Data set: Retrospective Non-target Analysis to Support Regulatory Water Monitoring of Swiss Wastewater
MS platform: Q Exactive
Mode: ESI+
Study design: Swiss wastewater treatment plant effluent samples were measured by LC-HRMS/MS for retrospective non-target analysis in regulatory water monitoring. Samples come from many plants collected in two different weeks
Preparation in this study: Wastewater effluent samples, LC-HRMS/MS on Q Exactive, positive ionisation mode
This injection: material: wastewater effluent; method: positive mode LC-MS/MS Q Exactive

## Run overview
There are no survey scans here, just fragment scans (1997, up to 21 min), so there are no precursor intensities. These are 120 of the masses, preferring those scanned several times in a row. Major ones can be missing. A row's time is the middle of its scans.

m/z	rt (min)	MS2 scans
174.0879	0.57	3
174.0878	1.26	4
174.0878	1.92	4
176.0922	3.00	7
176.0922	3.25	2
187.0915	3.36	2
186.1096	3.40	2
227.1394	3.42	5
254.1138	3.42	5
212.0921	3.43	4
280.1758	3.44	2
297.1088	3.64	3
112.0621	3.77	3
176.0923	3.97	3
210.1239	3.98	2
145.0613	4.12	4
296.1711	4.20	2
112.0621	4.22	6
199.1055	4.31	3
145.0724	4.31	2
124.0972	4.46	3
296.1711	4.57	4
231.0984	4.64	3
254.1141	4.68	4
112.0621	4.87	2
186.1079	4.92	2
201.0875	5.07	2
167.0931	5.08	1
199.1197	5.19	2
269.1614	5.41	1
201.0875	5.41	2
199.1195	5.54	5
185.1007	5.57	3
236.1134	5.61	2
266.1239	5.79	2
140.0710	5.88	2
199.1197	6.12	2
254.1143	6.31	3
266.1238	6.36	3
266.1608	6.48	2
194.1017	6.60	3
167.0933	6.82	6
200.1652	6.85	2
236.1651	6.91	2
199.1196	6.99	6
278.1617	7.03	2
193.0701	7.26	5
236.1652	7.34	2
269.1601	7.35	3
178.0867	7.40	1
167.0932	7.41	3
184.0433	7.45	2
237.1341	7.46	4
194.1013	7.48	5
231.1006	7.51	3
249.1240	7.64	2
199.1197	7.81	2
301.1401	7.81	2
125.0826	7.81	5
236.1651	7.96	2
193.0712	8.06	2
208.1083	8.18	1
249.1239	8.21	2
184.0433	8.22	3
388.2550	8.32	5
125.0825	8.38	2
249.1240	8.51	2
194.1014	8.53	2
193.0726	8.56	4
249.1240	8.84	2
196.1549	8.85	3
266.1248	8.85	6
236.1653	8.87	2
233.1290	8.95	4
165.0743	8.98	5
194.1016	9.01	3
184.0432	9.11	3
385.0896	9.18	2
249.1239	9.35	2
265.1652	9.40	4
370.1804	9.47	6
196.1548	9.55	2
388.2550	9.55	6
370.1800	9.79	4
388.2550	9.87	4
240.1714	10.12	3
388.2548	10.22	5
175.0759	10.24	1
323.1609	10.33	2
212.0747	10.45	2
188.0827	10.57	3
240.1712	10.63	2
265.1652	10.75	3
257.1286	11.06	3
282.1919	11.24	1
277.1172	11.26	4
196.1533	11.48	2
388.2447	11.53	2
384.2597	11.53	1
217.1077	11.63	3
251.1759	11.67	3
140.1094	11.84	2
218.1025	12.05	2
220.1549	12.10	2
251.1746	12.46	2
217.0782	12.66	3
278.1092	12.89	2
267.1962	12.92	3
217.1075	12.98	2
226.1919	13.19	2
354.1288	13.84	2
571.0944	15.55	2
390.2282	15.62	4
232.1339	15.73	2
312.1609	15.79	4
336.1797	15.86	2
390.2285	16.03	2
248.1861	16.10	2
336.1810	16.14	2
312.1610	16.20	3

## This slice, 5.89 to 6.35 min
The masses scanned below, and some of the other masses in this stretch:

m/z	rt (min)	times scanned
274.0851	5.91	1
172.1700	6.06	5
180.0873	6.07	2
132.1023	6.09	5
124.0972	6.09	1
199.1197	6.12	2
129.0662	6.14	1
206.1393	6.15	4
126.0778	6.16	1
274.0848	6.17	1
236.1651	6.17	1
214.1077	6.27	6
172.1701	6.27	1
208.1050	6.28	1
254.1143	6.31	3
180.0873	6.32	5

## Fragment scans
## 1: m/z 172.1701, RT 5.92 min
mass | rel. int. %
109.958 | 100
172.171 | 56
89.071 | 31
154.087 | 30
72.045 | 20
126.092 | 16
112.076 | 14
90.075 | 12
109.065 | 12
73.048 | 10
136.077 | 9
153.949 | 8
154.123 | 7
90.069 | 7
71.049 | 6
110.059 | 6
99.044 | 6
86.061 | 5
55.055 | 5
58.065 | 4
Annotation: Tentative composition C10H22NO+. Much of the strong signal is not assigned to this ion.

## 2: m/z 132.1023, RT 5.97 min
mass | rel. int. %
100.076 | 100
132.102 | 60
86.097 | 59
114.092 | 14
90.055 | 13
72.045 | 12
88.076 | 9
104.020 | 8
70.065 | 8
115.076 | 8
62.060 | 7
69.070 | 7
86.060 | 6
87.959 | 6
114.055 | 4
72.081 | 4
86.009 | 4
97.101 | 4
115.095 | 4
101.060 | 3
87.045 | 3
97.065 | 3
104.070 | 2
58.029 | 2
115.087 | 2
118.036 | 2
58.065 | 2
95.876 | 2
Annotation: Assigned product ions: 114.092 C6H12NO+, 100.076 C5H10NO+, 90.055 C3H8NO2+, 88.076 C4H10NO+, 86.097 C5H12N+, 72.045 C3H6NO+. C6H14NO2+; most likely C6H13NO2 as [M+H]+. No structure assigned.
Candidates for C6H13NO2 [M+H]+, with the chance of each:
- Leucine, CC(C)CC(N)C(=O)O, p=0.13
- NAE 4:0, CCCC(=O)NCCO, p=0.05
- N-(2-hydroxyethyl)-2-methylpropanamide, CC(C)C(=O)NCCO, p=0.03
- none of these, p=0.79

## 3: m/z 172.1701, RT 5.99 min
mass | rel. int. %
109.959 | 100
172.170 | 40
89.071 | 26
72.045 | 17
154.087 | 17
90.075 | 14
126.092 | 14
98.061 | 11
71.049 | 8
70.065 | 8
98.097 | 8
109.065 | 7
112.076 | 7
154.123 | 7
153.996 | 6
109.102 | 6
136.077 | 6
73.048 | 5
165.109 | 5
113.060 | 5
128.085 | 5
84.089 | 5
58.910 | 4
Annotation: Peaks explained: 109.102 C8H13+, 98.097 C6H12N+, 72.045 C3H6NO+, 71.049 C4H7O+, 70.065 C4H8N+. Tentative composition C10H22NO+.

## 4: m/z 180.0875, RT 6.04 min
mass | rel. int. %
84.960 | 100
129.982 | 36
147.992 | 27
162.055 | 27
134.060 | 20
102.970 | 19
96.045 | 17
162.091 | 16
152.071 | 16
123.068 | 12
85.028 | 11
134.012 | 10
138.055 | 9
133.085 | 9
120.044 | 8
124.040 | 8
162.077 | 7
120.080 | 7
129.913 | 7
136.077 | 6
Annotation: Low-mass fragments fit 162.077 C6H12NO4+, 120.044 C7H6NO+.

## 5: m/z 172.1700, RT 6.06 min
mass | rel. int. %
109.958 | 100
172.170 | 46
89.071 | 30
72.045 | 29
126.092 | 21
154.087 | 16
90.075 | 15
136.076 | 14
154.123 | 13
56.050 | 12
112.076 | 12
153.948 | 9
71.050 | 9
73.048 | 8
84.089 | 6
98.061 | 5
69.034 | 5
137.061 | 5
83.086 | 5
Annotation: Fragments: 72.045 C3H6NO+, 71.050 C4H7O+, 56.050 C3H6N+. Tentative composition C10H22NO+. Much of the strong signal is not assigned to this ion.

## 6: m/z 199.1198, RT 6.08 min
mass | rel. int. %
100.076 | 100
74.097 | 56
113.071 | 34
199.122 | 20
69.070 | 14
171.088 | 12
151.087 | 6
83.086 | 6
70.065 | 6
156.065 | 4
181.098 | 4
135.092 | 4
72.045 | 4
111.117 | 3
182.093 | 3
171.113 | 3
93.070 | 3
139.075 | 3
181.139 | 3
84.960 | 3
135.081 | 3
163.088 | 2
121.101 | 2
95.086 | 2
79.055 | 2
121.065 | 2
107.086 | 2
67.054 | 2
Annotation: Assigned ions: 100.076 C5H10NO+, 74.097 C4H12N+. The ion is C8H15N4O2+.

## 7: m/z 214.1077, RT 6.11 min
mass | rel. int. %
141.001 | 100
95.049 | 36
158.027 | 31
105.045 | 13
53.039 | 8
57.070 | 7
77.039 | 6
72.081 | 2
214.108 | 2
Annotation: Low-mass fragments fit 105.045 C6H5N2+, 95.049 C6H7O+, 77.039 C6H5+, 57.070 C4H9+, 53.039 C4H5+.

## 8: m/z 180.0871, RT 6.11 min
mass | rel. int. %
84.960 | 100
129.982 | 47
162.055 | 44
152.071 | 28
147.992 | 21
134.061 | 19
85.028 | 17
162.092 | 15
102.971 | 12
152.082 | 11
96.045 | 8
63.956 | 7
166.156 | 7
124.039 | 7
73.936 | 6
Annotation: Unknown.

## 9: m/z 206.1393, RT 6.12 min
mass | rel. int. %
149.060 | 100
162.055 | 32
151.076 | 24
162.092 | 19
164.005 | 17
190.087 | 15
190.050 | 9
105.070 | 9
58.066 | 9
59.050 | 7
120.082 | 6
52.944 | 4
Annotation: Low-mass fragments fit 59.050 C3H7O+, 58.066 C3H8N+.

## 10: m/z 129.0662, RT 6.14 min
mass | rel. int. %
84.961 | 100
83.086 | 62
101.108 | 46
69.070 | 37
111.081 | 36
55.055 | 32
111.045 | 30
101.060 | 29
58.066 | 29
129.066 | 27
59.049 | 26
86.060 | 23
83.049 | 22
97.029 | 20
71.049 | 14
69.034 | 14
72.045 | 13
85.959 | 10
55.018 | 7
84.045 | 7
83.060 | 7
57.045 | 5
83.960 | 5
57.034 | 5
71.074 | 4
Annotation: Precursor loses HNCO to 86.060. The ion is C5H9N2O2+.

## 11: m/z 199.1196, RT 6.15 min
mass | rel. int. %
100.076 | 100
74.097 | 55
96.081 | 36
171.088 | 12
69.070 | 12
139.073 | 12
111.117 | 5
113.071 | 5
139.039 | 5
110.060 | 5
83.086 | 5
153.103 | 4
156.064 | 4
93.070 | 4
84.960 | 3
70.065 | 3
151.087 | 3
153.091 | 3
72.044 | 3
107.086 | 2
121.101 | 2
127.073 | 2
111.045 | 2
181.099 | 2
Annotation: Precursor loses C2H4 to 171.088. C8H15N4O2+; most likely C8H14N4O2 as [M+H]+. No structure assigned.

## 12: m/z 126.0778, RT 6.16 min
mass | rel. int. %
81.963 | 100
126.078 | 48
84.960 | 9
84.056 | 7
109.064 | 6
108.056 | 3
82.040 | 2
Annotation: Tentative composition C4H8N5+. The call may need more than this one scan. Much of the strong signal is not assigned to this ion.

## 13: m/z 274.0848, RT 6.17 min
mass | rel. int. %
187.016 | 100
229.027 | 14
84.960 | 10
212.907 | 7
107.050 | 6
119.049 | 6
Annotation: Precursor loses C2H7N to 229.027. Low-mass fragments fit 119.049 C8H7O+, 107.050 C7H7O+. Ranked ion formulas (unconfirmed): C11H17NO5P+, score 0.43; C12H17ClNO4+, score 0.11.

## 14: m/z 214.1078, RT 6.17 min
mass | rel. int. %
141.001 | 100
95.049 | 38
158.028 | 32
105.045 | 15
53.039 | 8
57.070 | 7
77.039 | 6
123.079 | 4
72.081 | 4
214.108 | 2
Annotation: Tentative composition C10H16NO4+. The call may need more than this one scan. Much of the strong signal is not assigned to this ion.

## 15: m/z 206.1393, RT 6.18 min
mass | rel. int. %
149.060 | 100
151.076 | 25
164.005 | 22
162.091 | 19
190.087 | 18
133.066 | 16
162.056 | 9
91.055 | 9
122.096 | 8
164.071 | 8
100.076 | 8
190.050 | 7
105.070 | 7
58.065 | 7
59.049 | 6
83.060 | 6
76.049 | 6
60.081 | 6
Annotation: Low-mass fragments fit 100.076 C5H10NO+, 83.060 C4H7N2+, 60.081 C3H10N+, 59.049 C3H7O+, 58.065 C3H8N+.

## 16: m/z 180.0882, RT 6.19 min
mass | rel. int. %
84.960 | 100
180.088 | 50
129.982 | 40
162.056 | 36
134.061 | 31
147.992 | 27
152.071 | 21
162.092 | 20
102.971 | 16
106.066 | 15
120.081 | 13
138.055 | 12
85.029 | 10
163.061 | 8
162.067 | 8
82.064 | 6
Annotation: Low-mass fragments fit 152.071 C8H10NO2+, 138.055 C7H8NO2+, 120.081 C8H10N+, 106.066 C7H8N+.

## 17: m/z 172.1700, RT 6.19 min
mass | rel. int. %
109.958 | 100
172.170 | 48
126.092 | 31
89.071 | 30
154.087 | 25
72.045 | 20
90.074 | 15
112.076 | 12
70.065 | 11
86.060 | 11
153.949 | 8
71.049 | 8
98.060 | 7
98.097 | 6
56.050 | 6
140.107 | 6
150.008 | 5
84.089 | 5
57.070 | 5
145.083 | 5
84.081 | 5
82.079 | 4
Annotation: Assigned product ions: 98.097 C6H12N+, 86.060 C4H8NO+, 72.045 C3H6NO+, 71.049 C4H7O+, 70.065 C4H8N+, 56.050 C3H6N+. Tentative composition C10H22NO+.

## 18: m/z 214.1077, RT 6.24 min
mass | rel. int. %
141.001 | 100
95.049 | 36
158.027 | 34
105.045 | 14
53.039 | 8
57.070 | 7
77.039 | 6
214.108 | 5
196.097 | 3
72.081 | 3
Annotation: Tentative composition C10H16NO4+. The call may need more than this one scan. Much of the strong signal is not assigned to this ion.

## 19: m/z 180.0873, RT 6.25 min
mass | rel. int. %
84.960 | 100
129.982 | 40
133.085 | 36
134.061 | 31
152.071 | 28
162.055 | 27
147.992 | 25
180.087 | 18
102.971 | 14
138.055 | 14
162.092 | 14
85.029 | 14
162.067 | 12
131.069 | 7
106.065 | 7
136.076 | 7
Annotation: Not annotated.

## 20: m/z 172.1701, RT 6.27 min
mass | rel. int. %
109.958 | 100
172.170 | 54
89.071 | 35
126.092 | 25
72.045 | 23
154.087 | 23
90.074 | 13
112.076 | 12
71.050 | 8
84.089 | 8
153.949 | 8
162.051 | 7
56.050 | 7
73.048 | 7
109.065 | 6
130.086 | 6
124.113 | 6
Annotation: Assigned product ions: 72.045 C3H6NO+, 71.050 C4H7O+, 56.050 C3H6N+. Tentative composition C10H22NO+.

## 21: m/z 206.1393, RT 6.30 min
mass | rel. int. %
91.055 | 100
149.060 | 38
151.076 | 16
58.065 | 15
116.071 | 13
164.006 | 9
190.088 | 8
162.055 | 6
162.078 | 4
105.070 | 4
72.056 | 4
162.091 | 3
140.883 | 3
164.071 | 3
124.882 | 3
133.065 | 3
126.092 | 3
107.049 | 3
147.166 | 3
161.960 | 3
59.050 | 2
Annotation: Tentative composition C9H20NO4+.

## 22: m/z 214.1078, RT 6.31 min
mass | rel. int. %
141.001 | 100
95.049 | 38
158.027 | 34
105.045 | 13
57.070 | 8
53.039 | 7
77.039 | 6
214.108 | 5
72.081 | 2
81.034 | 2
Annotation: Tentative composition C10H16NO4+. The call may need more than this one scan. Much of the strong signal is not assigned to this ion.

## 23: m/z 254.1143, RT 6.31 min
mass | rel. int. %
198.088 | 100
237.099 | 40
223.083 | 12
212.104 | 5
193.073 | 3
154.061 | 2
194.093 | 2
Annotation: Tentative composition C11H16N3O4+. A better scan would help confirm this.

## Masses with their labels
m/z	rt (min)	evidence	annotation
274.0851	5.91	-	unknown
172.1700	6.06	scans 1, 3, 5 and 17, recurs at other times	tentatively C10H22NO+ (the spectrum may be mixed) (perhaps background, or a peak's tail)
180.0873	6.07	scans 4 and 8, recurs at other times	unknown (perhaps background, or a peak's tail)
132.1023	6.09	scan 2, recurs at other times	probably C6H13NO2 [M+H]+ (perhaps background, or a peak's tail)
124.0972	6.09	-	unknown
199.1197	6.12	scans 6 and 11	probably C8H14N4O2 [M+H]+
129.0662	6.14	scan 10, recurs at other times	probably C5H9N2O2+ (perhaps background, or a peak's tail)
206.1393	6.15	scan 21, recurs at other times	tentatively C9H20NO4+ (perhaps background, or a peak's tail)
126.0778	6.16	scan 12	tentatively C4H8N5+ (the spectrum may be mixed)
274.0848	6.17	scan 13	unknown
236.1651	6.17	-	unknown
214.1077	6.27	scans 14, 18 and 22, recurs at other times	tentatively C10H16NO4+ (the spectrum may be mixed) (perhaps background, or a peak's tail)
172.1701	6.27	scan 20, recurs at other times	tentatively C10H22NO+ (perhaps background, or a peak's tail)
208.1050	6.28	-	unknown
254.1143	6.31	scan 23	tentatively C11H16N3O4+
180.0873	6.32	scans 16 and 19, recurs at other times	unknown (perhaps background, or a peak's tail)